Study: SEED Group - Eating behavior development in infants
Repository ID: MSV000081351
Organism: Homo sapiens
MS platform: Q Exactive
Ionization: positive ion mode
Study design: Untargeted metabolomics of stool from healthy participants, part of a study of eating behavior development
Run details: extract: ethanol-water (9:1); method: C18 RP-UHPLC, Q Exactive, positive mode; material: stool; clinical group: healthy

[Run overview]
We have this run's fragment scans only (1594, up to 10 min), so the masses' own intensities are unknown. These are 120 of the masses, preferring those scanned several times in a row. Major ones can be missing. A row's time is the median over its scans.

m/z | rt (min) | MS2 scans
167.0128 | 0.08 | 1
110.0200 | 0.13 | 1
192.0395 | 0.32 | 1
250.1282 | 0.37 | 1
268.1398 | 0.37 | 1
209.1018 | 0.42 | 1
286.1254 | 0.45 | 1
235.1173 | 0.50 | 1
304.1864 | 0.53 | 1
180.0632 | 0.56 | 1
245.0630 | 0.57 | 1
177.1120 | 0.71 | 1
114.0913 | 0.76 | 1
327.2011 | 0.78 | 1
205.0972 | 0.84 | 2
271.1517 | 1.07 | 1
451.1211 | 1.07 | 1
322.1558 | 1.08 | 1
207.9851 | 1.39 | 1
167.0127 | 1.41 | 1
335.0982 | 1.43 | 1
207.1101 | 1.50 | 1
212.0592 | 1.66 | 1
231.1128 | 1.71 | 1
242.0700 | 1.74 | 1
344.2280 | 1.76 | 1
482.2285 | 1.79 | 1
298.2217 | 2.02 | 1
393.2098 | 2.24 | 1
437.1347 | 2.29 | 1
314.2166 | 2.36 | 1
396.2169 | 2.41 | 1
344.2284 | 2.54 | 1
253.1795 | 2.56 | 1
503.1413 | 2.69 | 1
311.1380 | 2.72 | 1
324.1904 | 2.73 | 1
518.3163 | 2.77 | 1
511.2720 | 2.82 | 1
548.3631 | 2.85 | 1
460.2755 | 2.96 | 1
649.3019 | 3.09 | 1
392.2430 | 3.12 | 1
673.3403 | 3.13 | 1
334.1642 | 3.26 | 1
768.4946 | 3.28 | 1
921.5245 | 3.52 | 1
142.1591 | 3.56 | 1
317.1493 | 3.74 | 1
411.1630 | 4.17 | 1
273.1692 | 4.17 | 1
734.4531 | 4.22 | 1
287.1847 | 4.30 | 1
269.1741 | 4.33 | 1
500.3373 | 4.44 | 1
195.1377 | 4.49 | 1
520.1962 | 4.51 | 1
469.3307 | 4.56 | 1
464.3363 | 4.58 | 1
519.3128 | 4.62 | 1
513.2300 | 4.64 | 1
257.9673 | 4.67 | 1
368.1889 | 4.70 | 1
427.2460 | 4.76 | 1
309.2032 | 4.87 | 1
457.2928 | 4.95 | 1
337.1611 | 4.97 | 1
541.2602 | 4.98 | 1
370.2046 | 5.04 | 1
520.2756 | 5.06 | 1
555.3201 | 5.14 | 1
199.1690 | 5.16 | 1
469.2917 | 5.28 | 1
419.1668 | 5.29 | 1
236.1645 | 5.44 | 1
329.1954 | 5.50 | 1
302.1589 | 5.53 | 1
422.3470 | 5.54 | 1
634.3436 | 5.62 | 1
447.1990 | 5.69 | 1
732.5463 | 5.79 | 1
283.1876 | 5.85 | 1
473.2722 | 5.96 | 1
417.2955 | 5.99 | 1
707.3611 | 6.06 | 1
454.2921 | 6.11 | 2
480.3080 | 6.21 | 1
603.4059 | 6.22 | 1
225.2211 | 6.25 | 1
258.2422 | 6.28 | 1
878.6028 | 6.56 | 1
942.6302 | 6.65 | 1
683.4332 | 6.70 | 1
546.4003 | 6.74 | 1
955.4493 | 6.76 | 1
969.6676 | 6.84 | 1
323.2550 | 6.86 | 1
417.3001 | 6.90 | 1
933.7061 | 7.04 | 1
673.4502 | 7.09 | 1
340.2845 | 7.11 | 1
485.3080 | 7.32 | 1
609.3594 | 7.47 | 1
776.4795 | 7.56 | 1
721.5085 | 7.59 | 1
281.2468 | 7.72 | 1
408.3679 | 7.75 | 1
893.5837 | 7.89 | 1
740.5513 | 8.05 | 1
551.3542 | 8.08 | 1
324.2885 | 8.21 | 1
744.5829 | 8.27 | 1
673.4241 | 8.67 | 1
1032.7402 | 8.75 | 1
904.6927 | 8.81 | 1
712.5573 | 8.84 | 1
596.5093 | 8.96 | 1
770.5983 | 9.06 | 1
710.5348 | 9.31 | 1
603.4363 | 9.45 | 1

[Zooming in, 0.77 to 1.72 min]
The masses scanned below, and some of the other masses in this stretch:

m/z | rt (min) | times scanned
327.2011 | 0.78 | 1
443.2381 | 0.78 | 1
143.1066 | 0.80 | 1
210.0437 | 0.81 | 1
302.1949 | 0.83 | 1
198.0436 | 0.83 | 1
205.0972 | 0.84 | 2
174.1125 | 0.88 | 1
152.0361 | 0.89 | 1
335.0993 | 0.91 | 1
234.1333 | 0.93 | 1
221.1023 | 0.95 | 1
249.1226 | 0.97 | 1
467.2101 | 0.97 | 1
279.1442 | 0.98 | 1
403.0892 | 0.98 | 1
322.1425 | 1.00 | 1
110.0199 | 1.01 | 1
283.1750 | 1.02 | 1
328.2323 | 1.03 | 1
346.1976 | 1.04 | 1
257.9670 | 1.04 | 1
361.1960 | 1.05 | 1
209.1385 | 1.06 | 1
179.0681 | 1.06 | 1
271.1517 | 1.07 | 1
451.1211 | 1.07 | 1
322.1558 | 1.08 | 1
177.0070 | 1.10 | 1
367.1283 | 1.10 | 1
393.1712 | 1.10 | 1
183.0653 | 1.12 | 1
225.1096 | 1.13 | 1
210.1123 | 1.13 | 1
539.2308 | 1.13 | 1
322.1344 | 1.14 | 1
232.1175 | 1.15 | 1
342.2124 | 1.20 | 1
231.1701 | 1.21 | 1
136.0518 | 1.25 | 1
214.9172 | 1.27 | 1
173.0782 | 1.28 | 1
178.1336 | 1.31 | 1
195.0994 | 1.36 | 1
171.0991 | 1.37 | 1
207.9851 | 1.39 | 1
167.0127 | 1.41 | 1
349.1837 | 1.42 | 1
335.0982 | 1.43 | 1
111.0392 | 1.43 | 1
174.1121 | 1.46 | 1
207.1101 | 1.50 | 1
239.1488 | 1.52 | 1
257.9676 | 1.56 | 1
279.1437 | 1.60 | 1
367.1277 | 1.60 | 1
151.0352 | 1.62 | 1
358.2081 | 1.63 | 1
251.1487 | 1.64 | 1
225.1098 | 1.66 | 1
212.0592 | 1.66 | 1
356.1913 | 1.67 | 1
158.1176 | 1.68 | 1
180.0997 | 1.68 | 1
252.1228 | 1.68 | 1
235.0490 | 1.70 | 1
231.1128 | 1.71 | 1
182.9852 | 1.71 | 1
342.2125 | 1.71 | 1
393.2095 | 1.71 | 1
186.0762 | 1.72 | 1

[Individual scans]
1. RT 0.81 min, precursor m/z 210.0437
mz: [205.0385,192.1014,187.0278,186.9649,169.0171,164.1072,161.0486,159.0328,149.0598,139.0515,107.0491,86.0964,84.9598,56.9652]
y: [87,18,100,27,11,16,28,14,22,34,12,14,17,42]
Probably not a sample metabolite as such: calcium adduct ion, CaC8H12NO3+. (p = 0.62)

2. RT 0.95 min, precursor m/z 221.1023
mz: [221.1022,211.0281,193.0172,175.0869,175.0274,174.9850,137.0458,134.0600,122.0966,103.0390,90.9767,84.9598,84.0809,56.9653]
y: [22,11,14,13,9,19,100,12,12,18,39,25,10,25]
Composition C10H13N4O2+; not identified further. A better scan would help confirm this.

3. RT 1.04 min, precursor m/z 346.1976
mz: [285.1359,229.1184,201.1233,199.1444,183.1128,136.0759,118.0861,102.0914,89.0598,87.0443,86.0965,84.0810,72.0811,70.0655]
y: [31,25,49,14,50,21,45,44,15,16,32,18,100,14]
Likely formula C15H27N3O6 ([M+H]+, ion C15H28N3O6+). A better scan would help confirm this. (p = 0.83).
Chance of each structure for C15H27N3O6 [M+H]+: Glu-Val-Val, CC(C)C(NC(=O)C(NC(=O)C(N)CCC(=O)O)C(C)C)C(=O)O 39%; Leu-Asp-Val, CC(C)CC(N)C(=O)NC(CC(=O)O)C(=O)NC(C(=O)O)C(C)C 4%; Asp-Leu-Val, CC(C)CC(NC(=O)C(N)CC(=O)O)C(=O)NC(C(=O)O)C(C)C 4%; not listed 53%
Peak assignments: 70.0655 = C4H8N+; 72.0811 = C4H10N+; 84.0810 = C5H10N+; 86.0965 = C5H12N+; 87.0443 = C4H7O2+; 89.0598 = C4H9O2+; 102.0914 = C5H12NO+; 118.0861 = C5H12NO2+; 136.0759 = C8H10NO+; 183.1128 = C9H15N2O2+; 199.1444 = C10H19N2O2+; 201.1233 = C9H17N2O3+; 229.1184 = C10H17N2O4+

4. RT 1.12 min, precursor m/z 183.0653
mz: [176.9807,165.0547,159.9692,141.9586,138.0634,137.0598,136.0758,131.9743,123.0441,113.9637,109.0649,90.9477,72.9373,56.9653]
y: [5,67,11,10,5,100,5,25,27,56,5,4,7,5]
Likely formula C9H10O4 ([M+H]+, ion C9H11O4+). A better scan would help confirm this. (p = 0.88).
Chance of each structure for C9H10O4 [M+H]+: Hydroxyphenyllactic acid, O=C(O)C(O)Cc1ccc(O)cc1 10%; 3,5-Dihydroxyphenylpropionoic acid, O=C(O)CCc1cc(O)cc(O)c1 7%; O=C(O)CCc1ccc(O)cc1O 5%; Dihydrocaffeic acid, O=C(O)CCc1ccc(O)c(O)c1 4%; Dictyofuran A, Cc1cc2c(o1)CC(O)C(O)C2=O 3%; not listed 71%
Peak assignments: 109.0649 = C7H9O+ (loss of C2H2O3); 123.0441 = C7H7O2+ (loss of C2H4O2); 137.0598 = C8H9O2+ (loss of CH2O2); 165.0547 = C9H9O3+ (loss of H2O)

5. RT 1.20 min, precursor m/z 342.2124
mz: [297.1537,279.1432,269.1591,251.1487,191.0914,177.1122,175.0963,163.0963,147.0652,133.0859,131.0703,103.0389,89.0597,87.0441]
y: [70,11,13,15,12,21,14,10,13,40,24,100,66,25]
Tentatively CCOC(=O)COCCOCCOCCOCCOCCO or a related isomer (C14H28O8, [M+NH4]+). (p = 0.51).
Chance of each structure for C14H28O8 [M+NH4]+: CCOC(=O)COCCOCCOCCOCCOCCO 42%; not listed 58%
Peak assignments: 87.0441 = C4H7O2+; 89.0597 = C4H9O2+; 103.0389 = C4H7O3+; 131.0703 = C6H11O3+; 147.0652 = C6H11O4+; 163.0963 = C7H15O4+; 175.0963 = C8H15O4+; 177.1122 = C8H17O4+; 251.1487 = C11H23O6+ (loss of C3H9NO2); 269.1591 = C11H25O7+ (loss of C3H7NO); 279.1432 = C12H23O7+; 297.1537 = C12H25O8+ (loss of C2H7N)

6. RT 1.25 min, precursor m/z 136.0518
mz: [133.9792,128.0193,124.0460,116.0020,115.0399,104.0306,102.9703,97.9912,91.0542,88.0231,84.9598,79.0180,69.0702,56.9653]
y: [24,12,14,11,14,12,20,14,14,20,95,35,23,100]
Fragments with one fitting formula: 91.0542 C7H7+, 79.0180 C5H3O+, 69.0702 C5H9+.

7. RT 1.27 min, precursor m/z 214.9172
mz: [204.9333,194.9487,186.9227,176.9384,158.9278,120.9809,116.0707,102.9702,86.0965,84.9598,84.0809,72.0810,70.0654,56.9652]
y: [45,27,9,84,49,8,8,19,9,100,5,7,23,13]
Likely inorganic or metal-containing ion. (p = 0.80)

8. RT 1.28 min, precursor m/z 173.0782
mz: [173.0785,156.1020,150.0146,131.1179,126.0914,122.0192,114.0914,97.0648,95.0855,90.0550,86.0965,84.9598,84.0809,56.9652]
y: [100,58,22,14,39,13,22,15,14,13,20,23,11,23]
No confident match or formula.

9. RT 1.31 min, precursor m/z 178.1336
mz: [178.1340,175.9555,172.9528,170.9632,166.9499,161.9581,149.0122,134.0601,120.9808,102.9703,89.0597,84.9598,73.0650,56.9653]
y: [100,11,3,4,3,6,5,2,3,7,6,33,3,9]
Ion formula probably C10H16N3+. This spectrum alone may not be enough to confirm it.

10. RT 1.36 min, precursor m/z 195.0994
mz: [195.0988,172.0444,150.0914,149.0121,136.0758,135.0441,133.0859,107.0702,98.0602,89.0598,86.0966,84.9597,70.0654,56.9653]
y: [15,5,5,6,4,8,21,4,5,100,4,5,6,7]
Fragments with one fitting formula: 150.0914 C9H12NO+, 89.0598 C4H9O2+, 70.0654 C4H8N+.

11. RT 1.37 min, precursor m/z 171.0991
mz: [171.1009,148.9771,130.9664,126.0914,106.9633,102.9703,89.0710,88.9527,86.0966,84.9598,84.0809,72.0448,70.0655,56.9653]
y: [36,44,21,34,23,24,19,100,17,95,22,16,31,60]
Fragments with one fitting formula: 126.0914 C7H12NO+.

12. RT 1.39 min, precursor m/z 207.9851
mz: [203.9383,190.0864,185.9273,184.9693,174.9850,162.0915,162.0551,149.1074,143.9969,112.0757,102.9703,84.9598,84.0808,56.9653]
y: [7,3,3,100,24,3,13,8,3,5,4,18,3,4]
Likely inorganic or metal-containing ion. A better scan would help confirm this. (p = 0.78)

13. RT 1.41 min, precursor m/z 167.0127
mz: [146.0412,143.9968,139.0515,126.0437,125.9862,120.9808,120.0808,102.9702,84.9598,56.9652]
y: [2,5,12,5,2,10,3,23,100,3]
Likely inorganic or metal-containing ion. (p = 0.80)

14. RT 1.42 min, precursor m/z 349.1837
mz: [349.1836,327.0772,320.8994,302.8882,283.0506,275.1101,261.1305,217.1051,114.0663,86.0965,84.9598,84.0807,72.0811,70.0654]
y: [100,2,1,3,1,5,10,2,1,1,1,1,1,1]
Fragments with one fitting formula: 86.0965 C5H12N+, 84.0807 C5H10N+, 72.0811 C4H10N+, 70.0654 C4H8N+.

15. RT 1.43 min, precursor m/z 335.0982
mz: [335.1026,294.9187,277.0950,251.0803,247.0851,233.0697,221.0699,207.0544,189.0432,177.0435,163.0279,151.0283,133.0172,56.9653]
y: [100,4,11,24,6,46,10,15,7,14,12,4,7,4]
Likely metal adduct ion. (p = 0.61)

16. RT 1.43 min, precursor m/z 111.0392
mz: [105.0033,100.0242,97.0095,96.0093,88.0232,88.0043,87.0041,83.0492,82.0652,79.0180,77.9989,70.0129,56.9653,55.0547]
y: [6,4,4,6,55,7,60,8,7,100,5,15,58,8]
No confident match or formula.

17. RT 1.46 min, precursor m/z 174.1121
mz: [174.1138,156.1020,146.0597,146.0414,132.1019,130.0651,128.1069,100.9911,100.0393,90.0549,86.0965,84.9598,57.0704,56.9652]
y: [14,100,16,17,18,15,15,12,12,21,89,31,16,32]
Composition C8H16NO3+; not identified further. A better scan would help confirm this. (p = 0.98).
Chance of each structure for C8H15NO3 [M+H]+: swainsonine, OC1CN2CCCC(O)C2C1O 6%; N-acetyl-d-norleucine, CCCCC(NC(C)=O)C(=O)O 4%; N-Acetyl-allo-isoleucine, CCC(C)C(NC(C)=O)C(=O)O 3%; not listed 87%
Peak assignments: 57.0704 = C4H9+; 86.0965 = C5H12N+ (loss of C3H4O3); 90.0549 = C3H8NO2+ (loss of C5H8O); 100.0393 = C4H6NO2+ (loss of C4H10O); 128.1069 = C7H14NO+ (loss of CH2O2); 132.1019 = C6H14NO2+ (loss of C2H2O); 156.1020 = C8H14NO2+ (loss of H2O); 174.1138 = C8H16NO3+ precursor

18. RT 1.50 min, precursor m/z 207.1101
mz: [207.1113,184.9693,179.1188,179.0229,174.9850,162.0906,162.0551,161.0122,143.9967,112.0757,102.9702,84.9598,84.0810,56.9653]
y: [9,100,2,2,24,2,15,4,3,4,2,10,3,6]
Ion formula probably C9H16N2NaO2+. This ion alone may not settle the call. Much of the strong signal is not assigned to this ion.

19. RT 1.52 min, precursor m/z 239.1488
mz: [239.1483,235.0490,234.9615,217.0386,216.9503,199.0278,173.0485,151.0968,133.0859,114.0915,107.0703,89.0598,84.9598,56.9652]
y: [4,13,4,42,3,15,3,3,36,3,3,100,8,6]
[M+H]+ of C10H22O6; probably pentaethylene glycol, OCCOCCOCCOCCOCCO or a near isomer. (p = 0.82).
Chance of each structure for C10H22O6 [M+H]+: pentaethylene glycol, OCCOCCOCCOCCOCCO 47%; not listed 53%
Peak assignments: 89.0598 = C4H9O2+; 239.1483 = C10H23O6+ precursor

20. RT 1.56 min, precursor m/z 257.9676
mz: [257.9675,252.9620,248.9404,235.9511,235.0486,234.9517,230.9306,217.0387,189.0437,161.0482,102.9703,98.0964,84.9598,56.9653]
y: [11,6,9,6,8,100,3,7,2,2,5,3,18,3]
Likely inorganic or metal-containing ion. (p = 0.80)

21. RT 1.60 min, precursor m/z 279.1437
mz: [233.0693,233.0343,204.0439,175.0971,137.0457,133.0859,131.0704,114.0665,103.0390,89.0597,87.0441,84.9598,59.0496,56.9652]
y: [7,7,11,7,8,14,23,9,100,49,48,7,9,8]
Ion formula probably C12H23O7+. A better scan would help confirm this. (p = 0.79).
Chance of each structure for C12H22O7 [M+H]+: 1,4,7,10,13,16-hexaoxacyclooctadecan-2-one, O=C1COCCOCCOCCOCCOCCO1 26%; not listed 74%
Peak assignments: 59.0496 = C3H7O+; 87.0441 = C4H7O2+; 89.0597 = C4H9O2+; 103.0390 = C4H7O3+; 131.0704 = C6H11O3+; 175.0971 = C8H15O4+

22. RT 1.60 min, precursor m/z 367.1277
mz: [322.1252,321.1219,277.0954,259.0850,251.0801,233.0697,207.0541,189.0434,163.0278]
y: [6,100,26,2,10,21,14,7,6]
Losses from the precursor: CH2O2 to 321.1219. Tentative formulas, best first: C12H23N4O7S+, score 0.20.

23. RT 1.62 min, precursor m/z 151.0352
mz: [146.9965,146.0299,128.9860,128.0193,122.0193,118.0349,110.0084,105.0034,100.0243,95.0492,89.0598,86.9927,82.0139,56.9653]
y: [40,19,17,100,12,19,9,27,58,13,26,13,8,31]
Probably not a sample metabolite as such: magnesium adduct ion, MgC5H7N2O2+. A better scan would help confirm this. (p = 0.77)

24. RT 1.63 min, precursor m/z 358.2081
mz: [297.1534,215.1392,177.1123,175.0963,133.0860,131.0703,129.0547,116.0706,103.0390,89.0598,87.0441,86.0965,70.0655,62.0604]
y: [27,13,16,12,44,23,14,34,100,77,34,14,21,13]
Ion formula probably C14H32NO9+. This ion alone may not settle the call. (p = 0.85).
Peak assignments: 62.0604 = C2H8NO+; 70.0655 = C4H8N+; 86.0965 = C5H12N+; 87.0441 = C4H7O2+; 89.0598 = C4H9O2+; 103.0390 = C4H7O3+; 116.0706 = C5H10NO2+; 129.0547 = C6H9O3+; 131.0703 = C6H11O3+; 175.0963 = C8H15O4+; 177.1123 = C8H17O4+; 297.1534 = C12H25O8+ (loss of C2H7NO)

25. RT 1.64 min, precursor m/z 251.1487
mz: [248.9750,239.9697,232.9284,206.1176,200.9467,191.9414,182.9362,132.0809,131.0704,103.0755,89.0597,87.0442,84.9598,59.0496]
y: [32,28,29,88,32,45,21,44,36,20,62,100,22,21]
Likely formula C11H22O6 ([M+H]+, ion C11H23O6+). Much of the strong signal is not assigned to this ion.

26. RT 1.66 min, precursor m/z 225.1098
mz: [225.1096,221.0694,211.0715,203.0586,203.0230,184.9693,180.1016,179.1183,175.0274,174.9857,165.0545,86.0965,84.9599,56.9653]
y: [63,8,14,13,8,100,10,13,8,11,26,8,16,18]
Ion formula probably C10H18NaO4+. This spectrum alone may not be enough to confirm it. Much of the strong signal is not assigned to this ion.

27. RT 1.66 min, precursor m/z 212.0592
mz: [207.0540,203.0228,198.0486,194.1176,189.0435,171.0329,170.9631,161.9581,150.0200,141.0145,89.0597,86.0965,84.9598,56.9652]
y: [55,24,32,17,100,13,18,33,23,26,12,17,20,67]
Fragments with one fitting formula: 89.0597 C4H9O2+, 86.0965 C5H12N+.

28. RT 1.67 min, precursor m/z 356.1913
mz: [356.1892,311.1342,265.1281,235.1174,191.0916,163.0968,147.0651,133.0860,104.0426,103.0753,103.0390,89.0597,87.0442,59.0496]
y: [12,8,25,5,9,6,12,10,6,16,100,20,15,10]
Ion formula probably C14H30NO9+. (p = 0.68).
Chance of each structure for C14H26O9 [M+NH4]+: CCOC(=O)COCCOCCOCCOCCOCC(=O)O 11%; not listed 89%
Peak assignments: 59.0496 = C3H7O+; 87.0442 = C4H7O2+; 89.0597 = C4H9O2+; 103.0390 = C4H7O3+; 103.0753 = C5H11O2+; 147.0651 = C6H11O4+; 163.0968 = C7H15O4+; 191.0916 = C8H15O5+; 235.1174 = C10H19O6+; 265.1281 = C11H21O7+ (loss of C3H9NO2); 311.1342 = C12H23O9+ (loss of C2H7N); 356.1892 = C14H30NO9+ precursor

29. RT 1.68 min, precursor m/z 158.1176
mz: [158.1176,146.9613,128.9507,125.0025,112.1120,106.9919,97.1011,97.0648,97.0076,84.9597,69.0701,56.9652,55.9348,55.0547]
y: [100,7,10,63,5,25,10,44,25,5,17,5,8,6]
Composition C8H16NO2+; not identified further. A better scan would help confirm this.

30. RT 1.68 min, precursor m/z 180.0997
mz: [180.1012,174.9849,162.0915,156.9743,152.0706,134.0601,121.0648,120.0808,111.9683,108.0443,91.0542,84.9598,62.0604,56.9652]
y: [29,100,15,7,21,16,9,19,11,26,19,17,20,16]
Fragments with one fitting formula: 62.0604 C2H8NO+.

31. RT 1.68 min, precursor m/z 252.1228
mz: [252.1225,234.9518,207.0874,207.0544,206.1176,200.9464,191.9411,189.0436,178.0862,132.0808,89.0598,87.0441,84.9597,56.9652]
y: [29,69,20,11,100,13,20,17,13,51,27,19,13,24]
Likely formula C13H17NO4 ([M+H]+, ion C13H18NO4+). A better scan would help confirm this. (p = 0.92).
Peak assignments: 87.0441 = C4H7O2+; 89.0598 = C4H9O2+; 132.0808 = C9H10N+; 178.0862 = C10H12NO2+ (loss of C3H6O2); 206.1176 = C12H16NO2+ (loss of CH2O2); 252.1225 = C13H18NO4+ precursor

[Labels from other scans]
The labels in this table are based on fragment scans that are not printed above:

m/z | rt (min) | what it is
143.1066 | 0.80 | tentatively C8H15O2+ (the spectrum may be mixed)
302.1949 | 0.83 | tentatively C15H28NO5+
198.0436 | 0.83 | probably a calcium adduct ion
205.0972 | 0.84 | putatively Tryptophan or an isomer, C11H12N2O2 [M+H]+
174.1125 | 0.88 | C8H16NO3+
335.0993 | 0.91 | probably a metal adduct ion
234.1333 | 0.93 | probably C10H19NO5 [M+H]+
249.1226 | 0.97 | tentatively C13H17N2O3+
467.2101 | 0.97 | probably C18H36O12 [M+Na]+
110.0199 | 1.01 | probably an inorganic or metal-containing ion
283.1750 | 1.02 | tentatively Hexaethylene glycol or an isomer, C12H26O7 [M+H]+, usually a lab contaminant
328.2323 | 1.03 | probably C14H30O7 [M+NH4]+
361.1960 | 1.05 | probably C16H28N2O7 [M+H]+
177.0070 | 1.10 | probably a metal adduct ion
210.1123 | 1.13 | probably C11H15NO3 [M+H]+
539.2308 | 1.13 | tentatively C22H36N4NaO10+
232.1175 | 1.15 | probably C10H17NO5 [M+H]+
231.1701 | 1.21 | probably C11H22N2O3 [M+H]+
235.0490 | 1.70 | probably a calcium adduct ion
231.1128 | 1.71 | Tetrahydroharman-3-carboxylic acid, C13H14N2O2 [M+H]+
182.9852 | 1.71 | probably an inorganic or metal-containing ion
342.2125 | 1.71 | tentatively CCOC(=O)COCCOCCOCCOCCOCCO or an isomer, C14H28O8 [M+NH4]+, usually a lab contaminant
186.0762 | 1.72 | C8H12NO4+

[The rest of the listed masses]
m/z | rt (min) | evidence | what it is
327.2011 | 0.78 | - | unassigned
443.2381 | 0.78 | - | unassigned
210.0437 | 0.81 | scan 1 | probably a calcium adduct ion
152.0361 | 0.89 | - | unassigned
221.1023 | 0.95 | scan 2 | probably C10H13N4O2+
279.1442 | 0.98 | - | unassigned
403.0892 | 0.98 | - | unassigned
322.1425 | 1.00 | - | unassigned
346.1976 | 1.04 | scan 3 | probably C15H27N3O6 [M+H]+
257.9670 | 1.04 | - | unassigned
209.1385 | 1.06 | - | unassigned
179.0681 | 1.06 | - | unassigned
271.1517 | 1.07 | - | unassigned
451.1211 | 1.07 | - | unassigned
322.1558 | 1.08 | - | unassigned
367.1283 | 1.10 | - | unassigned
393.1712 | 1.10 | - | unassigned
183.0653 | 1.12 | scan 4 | probably C9H10O4 [M+H]+
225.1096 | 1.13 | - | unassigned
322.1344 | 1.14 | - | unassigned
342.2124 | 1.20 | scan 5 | tentatively CCOC(=O)COCCOCCOCCOCCOCCO or an isomer, C14H28O8 [M+NH4]+, usually a lab contaminant
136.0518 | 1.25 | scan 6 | unassigned
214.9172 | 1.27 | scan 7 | probably an inorganic or metal-containing ion
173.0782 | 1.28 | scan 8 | unassigned
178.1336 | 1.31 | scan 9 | tentatively C10H16N3+
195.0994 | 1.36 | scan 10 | unassigned
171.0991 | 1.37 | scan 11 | unassigned
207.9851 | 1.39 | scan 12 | probably an inorganic or metal-containing ion
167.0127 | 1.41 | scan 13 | probably an inorganic or metal-containing ion
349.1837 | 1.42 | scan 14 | unassigned
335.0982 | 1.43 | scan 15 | probably a metal adduct ion
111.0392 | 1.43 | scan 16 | unassigned
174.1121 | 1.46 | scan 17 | probably C8H16NO3+
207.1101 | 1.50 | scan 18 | tentatively C9H16N2NaO2+ (the spectrum may be mixed)
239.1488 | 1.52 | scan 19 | likely pentaethylene glycol or an isomer, C10H22O6 [M+H]+, usually a lab contaminant
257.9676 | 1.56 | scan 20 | probably an inorganic or metal-containing ion
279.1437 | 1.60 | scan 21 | tentatively C12H23O7+
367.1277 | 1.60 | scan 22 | unassigned
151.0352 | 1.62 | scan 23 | probably a magnesium adduct ion
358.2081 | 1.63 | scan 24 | tentatively C14H32NO9+
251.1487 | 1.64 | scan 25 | probably C11H22O6 [M+H]+ (the spectrum may be mixed)
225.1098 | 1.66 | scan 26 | tentatively C10H18NaO4+ (the spectrum may be mixed)
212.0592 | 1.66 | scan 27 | unassigned
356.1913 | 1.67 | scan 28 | tentatively C14H30NO9+
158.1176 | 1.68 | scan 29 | probably C8H16NO2+
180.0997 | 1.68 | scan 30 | unassigned
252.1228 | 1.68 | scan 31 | probably C13H17NO4 [M+H]+
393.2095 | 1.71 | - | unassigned